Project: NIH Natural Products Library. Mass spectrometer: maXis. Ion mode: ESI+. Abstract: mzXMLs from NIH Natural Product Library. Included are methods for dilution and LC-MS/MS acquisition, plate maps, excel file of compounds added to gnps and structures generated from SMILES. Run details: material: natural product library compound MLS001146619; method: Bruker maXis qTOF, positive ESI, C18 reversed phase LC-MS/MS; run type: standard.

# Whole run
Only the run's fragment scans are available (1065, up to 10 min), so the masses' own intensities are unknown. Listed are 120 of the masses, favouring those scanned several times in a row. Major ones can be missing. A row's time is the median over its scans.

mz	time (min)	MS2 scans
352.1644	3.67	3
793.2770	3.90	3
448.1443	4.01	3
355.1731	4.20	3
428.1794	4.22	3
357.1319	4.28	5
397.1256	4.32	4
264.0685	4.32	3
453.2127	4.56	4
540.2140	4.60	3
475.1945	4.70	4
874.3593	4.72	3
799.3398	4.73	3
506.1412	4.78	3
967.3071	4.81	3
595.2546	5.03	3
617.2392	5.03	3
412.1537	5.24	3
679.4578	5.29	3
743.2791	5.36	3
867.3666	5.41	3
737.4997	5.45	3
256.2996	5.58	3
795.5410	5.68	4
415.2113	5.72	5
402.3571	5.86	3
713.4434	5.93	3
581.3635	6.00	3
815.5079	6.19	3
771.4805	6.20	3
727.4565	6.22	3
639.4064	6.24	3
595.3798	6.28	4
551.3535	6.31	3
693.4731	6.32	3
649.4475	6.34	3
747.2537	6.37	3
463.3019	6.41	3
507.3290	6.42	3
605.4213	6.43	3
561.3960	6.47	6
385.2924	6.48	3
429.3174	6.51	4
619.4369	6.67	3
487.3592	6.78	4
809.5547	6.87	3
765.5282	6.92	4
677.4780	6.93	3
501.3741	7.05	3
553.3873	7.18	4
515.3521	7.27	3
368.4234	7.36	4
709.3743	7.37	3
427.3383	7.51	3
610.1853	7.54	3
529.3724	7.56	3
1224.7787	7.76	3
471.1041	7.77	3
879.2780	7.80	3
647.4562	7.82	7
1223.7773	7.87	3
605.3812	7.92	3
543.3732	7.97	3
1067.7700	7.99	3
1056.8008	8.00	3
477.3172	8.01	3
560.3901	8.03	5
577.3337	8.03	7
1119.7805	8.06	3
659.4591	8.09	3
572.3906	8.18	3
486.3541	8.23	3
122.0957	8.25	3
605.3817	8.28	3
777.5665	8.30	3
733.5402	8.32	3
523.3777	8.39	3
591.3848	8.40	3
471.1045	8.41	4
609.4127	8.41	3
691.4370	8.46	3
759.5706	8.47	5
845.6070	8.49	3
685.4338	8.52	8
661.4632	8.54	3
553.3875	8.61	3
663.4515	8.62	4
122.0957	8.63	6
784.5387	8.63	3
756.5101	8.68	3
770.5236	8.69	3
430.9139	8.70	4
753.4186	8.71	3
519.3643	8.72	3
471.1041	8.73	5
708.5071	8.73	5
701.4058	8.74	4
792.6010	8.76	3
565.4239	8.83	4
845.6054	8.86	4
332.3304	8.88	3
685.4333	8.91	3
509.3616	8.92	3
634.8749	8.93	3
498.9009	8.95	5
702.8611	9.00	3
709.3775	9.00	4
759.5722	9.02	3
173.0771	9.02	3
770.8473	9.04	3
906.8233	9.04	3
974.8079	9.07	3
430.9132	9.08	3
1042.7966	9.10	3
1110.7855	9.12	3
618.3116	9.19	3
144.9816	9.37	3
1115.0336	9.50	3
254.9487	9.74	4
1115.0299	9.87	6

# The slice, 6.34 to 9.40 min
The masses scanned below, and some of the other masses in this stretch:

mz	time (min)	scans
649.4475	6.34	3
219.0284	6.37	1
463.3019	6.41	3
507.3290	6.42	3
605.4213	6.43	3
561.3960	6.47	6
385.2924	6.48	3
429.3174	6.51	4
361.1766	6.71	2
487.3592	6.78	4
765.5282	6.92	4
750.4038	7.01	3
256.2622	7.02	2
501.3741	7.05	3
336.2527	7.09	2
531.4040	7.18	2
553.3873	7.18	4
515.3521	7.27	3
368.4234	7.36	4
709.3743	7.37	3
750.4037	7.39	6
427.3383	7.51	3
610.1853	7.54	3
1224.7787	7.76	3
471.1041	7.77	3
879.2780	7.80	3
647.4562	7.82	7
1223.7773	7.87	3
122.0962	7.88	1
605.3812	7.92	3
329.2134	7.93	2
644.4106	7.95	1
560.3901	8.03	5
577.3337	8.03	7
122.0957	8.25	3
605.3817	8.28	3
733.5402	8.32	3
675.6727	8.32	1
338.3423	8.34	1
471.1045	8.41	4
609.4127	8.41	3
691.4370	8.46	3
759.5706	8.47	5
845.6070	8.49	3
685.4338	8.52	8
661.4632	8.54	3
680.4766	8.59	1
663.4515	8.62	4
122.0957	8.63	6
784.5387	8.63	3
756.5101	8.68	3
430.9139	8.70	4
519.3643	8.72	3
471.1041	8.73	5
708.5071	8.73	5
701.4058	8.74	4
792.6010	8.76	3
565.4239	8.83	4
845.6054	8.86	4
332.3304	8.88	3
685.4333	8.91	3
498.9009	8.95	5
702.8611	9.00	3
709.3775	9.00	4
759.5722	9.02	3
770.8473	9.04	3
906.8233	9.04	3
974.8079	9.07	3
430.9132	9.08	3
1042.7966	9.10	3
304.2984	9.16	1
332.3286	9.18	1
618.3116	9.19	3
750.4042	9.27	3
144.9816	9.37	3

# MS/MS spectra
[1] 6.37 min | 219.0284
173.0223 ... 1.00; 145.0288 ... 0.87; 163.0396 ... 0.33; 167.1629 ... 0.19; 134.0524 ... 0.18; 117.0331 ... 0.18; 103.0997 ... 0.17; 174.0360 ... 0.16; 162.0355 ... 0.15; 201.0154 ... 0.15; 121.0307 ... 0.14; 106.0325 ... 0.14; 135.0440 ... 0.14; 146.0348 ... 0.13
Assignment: Composition C11H7O5+; not identified further. (p = 0.93).
Assigned peaks: 117.0331 C8H5O+; 135.0440 C8H7O2+ loss of C3O3; 145.0288 C9H5O2+ loss of C2H2O3; 163.0396 C9H7O3+ loss of C2O2

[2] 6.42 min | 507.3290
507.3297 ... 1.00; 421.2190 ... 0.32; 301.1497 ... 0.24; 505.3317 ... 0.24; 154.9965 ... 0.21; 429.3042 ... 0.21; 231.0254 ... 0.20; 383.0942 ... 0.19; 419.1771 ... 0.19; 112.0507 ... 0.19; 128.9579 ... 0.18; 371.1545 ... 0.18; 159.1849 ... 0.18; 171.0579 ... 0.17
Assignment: Best ion formula, uncertain: C29H47O7+. A better scan would help confirm this. Some main peaks are unassigned, so the spectrum may be mixed.

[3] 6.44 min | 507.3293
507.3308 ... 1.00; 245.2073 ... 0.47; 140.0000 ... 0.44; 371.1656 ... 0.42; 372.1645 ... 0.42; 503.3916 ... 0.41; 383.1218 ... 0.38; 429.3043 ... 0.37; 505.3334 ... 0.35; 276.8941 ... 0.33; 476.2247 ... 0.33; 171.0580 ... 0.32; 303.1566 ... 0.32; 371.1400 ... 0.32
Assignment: Best ion formula, uncertain: C29H47O7+. A better scan would help confirm this. Some main peaks are unassigned, so the spectrum may be mixed.

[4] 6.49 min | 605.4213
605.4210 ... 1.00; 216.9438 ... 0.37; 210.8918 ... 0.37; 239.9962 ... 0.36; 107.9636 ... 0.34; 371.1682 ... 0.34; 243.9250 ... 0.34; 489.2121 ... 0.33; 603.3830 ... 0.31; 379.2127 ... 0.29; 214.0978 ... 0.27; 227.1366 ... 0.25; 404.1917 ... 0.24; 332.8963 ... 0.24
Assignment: Best ion formula, uncertain: C30H62NaO10+. This ion alone may not settle the call. Some main peaks are unassigned, so the spectrum may be mixed.

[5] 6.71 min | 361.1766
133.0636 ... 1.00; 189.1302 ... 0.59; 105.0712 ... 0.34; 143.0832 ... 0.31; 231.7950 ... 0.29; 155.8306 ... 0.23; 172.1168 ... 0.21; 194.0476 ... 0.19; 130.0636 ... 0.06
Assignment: Tentative formulas, best first: C19H25N2O5+, score 0.09.

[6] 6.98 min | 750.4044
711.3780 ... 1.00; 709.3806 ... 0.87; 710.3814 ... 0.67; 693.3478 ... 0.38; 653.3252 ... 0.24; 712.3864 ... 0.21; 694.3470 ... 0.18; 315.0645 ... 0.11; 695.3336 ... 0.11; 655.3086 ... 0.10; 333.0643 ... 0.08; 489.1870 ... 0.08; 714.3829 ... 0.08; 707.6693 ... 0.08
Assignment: Tentative formulas, best first: C39H60NO13+, score 0.09. Neutral losses: C4H8 to 694.3470.

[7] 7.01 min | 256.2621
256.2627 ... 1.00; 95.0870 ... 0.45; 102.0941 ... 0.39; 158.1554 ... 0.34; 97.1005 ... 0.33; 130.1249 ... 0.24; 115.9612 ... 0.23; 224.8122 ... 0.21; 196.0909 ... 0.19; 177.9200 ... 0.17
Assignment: C16H34NO+; most likely C16H33NO as [M+H]+. No structure assigned.

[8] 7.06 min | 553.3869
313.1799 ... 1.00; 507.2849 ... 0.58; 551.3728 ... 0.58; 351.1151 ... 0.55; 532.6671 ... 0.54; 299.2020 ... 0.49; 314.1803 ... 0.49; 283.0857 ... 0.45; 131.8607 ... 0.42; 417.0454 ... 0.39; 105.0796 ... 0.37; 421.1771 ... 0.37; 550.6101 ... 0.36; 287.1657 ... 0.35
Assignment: Best ion formula, uncertain: C33H54NaO5+. This ion alone may not settle the call. Some main peaks are unassigned, so the spectrum may be mixed.

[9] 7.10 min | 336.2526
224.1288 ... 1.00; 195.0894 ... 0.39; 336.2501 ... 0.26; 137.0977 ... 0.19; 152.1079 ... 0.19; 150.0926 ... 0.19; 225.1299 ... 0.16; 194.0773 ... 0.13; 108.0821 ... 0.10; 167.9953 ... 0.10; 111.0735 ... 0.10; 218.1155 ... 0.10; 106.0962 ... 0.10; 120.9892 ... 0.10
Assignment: Composition C20H34NO3+; not identified further. (p = 0.98).
Assigned peaks: 108.0821 C7H10N+; 137.0977 C9H13O+; 150.0926 C9H12NO+; 152.1079 C9H14NO+; 224.1288 C12H18NO3+

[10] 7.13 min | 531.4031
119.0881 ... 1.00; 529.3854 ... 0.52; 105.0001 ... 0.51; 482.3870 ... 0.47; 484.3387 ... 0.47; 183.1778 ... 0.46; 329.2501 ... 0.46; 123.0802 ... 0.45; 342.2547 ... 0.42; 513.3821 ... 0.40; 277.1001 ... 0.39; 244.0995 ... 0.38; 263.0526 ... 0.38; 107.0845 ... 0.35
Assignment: Best ion formula, uncertain: C33H55O5+. Some main peaks are unassigned, so the spectrum may be mixed.

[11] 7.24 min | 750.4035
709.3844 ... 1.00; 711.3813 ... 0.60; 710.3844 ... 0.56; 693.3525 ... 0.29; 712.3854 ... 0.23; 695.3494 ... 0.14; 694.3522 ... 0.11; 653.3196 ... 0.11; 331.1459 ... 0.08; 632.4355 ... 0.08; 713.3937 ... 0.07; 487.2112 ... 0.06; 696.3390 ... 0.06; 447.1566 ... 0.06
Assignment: Tentative formulas, best first: C39H60NO13+, score 0.13.

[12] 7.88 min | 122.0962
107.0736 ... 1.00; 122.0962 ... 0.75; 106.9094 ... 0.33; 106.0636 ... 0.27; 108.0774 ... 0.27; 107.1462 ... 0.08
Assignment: C8H12N+; most likely C8H11N as [M+H]+. No structure assigned. (p = 0.99).
Chance of each structure for C8H11N [M+H]+: N,N-Dimethylaniline, CN(C)c1ccccc1 0.37; not listed 0.63
Assigned peaks: 106.0636 C7H8N+ loss of CH4; 122.0962 C8H12N+ precursor

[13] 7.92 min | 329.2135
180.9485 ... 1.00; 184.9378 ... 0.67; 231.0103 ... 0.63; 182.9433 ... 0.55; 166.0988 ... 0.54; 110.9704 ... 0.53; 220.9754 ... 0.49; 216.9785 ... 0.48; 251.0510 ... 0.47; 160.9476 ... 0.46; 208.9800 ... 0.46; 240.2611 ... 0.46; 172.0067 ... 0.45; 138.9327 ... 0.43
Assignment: Best ion formula, uncertain: C21H29O3+. Possibly formed in the source. Some main peaks are unassigned, so the spectrum may be mixed.

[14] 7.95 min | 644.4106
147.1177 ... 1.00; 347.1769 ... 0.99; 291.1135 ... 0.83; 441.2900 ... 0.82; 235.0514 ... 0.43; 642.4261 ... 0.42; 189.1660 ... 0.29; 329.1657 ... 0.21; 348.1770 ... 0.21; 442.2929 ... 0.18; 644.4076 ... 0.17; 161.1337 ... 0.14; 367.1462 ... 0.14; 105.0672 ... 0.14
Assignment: Tentative formulas, best first: C35H59NNaO8+, score 0.09.

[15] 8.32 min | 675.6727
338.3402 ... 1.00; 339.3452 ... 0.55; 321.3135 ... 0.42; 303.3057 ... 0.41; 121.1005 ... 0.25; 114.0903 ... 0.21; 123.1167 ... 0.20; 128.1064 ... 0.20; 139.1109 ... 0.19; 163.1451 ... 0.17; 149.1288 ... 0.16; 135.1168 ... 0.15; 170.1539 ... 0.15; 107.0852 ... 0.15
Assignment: Composition C44H87N2O2+; not identified further. (p = 0.99).
Assigned peaks: 107.0852 C8H11+; 114.0903 C6H12NO+; 121.1005 C9H13+; 123.1167 C9H15+; 128.1064 C7H14NO+; 135.1168 C10H15+; 139.1109 C9H15O+; 149.1288 C6H17N2O2+; 163.1451 C7H19N2O2+; 170.1539 C10H20NO+; 303.3057 C22H39+; 321.3135 C22H41O+; 338.3402 C22H44NO+

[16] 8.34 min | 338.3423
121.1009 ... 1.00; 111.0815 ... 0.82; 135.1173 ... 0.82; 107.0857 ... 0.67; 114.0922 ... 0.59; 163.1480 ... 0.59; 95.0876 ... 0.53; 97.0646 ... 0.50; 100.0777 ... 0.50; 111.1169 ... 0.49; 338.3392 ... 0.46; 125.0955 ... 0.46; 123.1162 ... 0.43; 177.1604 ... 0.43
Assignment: Composition C22H44NO+; not identified further. (p = 1.00).
Assigned peaks: 95.0876 C7H11+; 97.0646 C6H9O+; 100.0777 C5H10NO+; 107.0857 C8H11+; 111.0815 C7H11O+; 111.1169 C8H15+; 114.0922 C6H12NO+; 121.1009 C9H13+; 123.1162 C9H15+; 125.0955 C8H13O+; 135.1173 C10H15+; 163.1480 C12H19+; 338.3392 C22H44NO+ precursor

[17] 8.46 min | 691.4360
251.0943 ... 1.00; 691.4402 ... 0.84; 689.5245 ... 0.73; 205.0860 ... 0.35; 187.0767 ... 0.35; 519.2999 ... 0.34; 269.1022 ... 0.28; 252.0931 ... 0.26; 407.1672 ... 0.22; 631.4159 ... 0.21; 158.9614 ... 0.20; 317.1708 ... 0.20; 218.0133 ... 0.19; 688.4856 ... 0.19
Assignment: Neutral losses: C2H4O2 to 631.4159.

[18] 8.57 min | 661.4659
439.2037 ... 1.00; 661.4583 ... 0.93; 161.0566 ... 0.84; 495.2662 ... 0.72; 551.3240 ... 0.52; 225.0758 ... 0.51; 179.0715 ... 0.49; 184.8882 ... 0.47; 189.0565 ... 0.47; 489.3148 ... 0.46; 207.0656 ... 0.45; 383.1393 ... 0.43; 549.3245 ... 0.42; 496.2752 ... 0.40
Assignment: Best ion formula, uncertain: C37H66NaO8+. This spectrum alone may not be enough to confirm it. Some main peaks are unassigned, so the spectrum may be mixed.

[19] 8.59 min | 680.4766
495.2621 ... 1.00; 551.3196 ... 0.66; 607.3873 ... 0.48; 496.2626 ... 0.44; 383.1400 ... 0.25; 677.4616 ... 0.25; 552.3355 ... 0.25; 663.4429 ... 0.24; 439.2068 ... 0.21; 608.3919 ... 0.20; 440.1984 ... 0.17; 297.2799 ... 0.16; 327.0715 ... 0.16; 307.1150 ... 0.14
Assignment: Composition C42H67NO4P+; not identified further. This ion alone may not settle the call. (p = 0.91).
Assigned peaks: 307.1150 C23H15O+; 383.1400 C22H24O4P+; 439.2068 C26H32O4P+; 440.1984 C25H31NO4P+; 495.2621 C30H40O4P+; 607.3873 C38H56O4P+ loss of C4H11N

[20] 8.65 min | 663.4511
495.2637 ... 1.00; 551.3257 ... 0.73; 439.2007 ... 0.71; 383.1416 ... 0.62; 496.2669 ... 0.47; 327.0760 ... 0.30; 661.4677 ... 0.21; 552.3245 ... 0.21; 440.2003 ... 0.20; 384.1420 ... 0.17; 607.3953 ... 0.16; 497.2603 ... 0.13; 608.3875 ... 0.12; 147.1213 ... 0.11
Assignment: [M+H]+ of C42H63O4P. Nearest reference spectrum Tris(2,4-di-tert-butylphenyl)phosphate, CC(C)(C)c1ccc(OP(=O)(Oc2ccc(C(C)(C)C)cc2C(C)(C)C)Oc2ccc(C(C)(C)C)cc2C(C)(C)C)c(C(C)(C)C)c1; the fit is partial, so an isomer is as likely.
Assigned peaks: 327.0760 C18H16O4P+; 383.1416 C22H24O4P+; 439.2007 C26H32O4P+; 495.2637 C30H40O4P+; 551.3257 C34H48O4P+; 607.3953 C38H56O4P+ loss of C4H8

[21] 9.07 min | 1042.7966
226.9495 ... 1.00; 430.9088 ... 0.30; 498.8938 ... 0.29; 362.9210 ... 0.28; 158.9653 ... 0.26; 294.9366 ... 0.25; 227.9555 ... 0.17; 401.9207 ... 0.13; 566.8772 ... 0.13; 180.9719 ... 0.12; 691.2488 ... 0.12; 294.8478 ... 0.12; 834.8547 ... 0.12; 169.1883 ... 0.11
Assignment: Best ion formula, uncertain: C64H109NNaO8+. This ion alone may not settle the call. Some main peaks are unassigned, so the spectrum may be mixed.

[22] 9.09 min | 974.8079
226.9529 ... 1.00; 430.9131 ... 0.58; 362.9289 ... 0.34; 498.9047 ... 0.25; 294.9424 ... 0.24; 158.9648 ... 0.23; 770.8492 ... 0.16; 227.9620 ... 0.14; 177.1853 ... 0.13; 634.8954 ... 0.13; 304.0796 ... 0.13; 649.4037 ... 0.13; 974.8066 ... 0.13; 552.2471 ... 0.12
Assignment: Best ion formula, uncertain: C63H108NO6+. A better scan would help confirm this. Some main peaks are unassigned, so the spectrum may be mixed.

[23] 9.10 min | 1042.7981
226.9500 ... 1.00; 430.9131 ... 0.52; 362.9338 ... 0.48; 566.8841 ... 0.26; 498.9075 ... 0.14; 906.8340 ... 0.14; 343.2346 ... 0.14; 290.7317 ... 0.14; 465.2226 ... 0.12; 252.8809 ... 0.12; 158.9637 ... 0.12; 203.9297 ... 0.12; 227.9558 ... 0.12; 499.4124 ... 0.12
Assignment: Best ion formula, uncertain: C64H109NNaO8+. This ion alone may not settle the call. Some main peaks are unassigned, so the spectrum may be mixed.

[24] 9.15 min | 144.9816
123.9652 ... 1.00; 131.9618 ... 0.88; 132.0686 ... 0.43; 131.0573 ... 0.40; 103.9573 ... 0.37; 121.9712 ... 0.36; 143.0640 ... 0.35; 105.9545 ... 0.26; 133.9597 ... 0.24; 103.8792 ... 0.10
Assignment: Likely inorganic or metal-containing ion. (p = 0.80)

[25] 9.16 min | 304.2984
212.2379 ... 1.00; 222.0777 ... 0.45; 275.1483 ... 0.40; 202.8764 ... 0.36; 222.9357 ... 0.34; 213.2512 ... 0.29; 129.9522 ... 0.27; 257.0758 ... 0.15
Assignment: Best ion formula, uncertain: C21H38N+. Some main peaks are unassigned, so the spectrum may be mixed.

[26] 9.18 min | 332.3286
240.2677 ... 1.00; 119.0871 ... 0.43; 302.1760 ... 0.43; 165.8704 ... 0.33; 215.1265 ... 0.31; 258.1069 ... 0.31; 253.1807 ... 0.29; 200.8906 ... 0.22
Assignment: Tentatively Benzyl-dimethyl-tetradecylammonium, CCCCCCCCCCCCCC[N+](C)(C)Cc1ccccc1 or a related isomer (C23H42N, [M]+). Some main peaks are unassigned, so the spectrum may be mixed.

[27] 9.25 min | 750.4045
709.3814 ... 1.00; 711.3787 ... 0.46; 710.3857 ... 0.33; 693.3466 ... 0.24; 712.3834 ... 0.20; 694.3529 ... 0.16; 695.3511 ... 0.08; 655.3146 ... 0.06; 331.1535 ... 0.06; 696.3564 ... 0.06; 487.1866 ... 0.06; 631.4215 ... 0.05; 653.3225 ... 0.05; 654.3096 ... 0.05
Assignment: Tentative formulas, best first: C39H60NO13+, score 0.23.

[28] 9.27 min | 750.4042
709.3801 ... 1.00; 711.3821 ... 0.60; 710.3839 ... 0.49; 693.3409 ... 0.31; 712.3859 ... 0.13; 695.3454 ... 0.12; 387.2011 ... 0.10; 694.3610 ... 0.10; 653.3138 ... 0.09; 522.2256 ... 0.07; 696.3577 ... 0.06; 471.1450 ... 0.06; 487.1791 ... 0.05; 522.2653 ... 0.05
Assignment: Tentative formulas, best first: C39H60NO13+, score 0.19.

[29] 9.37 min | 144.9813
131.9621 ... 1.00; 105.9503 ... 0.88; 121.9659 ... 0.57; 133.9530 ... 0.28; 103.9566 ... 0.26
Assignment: Best ion formula, uncertain: C2H7ClO3P+. Some main peaks are unassigned, so the spectrum may be mixed.

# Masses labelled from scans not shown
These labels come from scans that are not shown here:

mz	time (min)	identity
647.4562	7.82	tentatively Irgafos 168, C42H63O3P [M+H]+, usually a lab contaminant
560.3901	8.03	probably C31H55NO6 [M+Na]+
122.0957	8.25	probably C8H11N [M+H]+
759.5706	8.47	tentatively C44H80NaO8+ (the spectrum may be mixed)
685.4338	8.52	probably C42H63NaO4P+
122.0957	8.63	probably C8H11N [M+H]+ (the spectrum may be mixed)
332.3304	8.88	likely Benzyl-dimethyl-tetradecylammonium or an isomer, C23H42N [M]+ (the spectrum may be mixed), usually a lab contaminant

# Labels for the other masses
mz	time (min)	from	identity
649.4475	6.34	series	likely a PEG-type polymer or detergent, one of a series 44.026 Da apart in neutral mass
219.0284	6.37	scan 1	C11H7O5+
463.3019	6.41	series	likely a PEG-type polymer or detergent, one of a series 44.026 Da apart in neutral mass
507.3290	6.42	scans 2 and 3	tentatively C29H47O7+ (the spectrum may be mixed), in a PEG-type series, so probably a contaminant
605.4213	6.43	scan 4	tentatively C30H62NaO10+ (the spectrum may be mixed), in a PEG-type series, so probably a contaminant
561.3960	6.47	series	likely a PEG-type polymer or detergent, one of a series 44.026 Da apart in neutral mass
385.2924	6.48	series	likely a PEG-type polymer or detergent, one of a series 44.026 Da apart in neutral mass
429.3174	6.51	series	likely a PEG-type polymer or detergent, one of a series 44.026 Da apart in neutral mass
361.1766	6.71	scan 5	unknown
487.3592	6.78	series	likely a PEG-type polymer or detergent, one of a series 44.026 Da apart in neutral mass
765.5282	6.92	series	likely a PEG-type polymer or detergent, one of a series 44.026 Da apart in neutral mass
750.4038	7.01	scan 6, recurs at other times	unknown (perhaps background, or a peak's tail)
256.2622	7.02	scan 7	probably C16H33NO [M+H]+
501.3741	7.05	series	likely a PEG-type polymer or detergent, one of a series 44.026 Da apart in neutral mass
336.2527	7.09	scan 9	C20H34NO3+
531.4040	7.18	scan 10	tentatively C33H55O5+ (the spectrum may be mixed)
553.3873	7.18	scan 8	tentatively C33H54NaO5+ (the spectrum may be mixed)
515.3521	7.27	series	likely a PEG-type polymer or detergent, one of a series 44.026 Da apart in neutral mass
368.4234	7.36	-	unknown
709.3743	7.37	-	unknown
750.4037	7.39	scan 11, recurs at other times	unknown (perhaps background, or a peak's tail)
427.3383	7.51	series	likely a PEG-type polymer or detergent, one of a series 44.026 Da apart in neutral mass
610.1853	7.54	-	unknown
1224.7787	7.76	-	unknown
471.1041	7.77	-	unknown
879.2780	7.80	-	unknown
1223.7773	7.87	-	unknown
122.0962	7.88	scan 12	probably C8H11N [M+H]+
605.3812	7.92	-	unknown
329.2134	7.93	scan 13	tentatively C21H29O3+ (the spectrum may be mixed)
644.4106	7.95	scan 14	unknown
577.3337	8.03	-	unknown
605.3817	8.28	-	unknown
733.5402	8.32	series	likely a PEG-type polymer or detergent, one of a series 44.026 Da apart in neutral mass
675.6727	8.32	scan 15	C44H87N2O2+
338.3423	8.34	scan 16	C22H44NO+
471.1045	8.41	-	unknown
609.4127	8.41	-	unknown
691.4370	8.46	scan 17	unknown
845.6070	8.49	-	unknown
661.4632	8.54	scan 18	tentatively C37H66NaO8+ (the spectrum may be mixed)
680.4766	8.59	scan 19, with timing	probably [M+NH4]+ of the molecule that gives 663.4515 (tentatively Tris(2,4-di-tert-butylphenyl)phosphate or an isomer), usually a lab contaminant
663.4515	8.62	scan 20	tentatively Tris(2,4-di-tert-butylphenyl)phosphate or an isomer, C42H63O4P [M+H]+, usually a lab contaminant
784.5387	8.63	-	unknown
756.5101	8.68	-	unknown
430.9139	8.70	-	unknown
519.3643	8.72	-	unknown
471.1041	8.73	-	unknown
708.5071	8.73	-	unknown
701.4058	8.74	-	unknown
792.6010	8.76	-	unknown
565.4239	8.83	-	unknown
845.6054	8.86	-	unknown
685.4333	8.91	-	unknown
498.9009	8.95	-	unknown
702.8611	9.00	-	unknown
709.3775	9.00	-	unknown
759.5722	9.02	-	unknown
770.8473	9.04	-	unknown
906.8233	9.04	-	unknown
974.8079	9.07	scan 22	tentatively C63H108NO6+ (the spectrum may be mixed)
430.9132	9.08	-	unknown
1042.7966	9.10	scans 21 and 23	tentatively C64H109NNaO8+ (the spectrum may be mixed)
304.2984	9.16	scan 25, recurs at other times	tentatively C21H38N+ (the spectrum may be mixed) (perhaps background, or a peak's tail)
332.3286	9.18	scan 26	tentatively Benzyl-dimethyl-tetradecylammonium or an isomer, C23H42N [M]+ (the spectrum may be mixed), usually a lab contaminant
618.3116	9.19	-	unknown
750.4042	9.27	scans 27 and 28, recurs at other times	unknown (perhaps background, or a peak's tail)
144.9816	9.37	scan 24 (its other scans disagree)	probably an inorganic or metal-containing ion

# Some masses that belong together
- At 8.62 min, 2 masses probably come from one molecule, tentatively Tris(2,4-di-tert-butylphenyl)phosphate or an isomer (C42H63O4P), usually a lab contaminant: 663.4515 [M+H]+ and 680.4766 [M+NH4]+.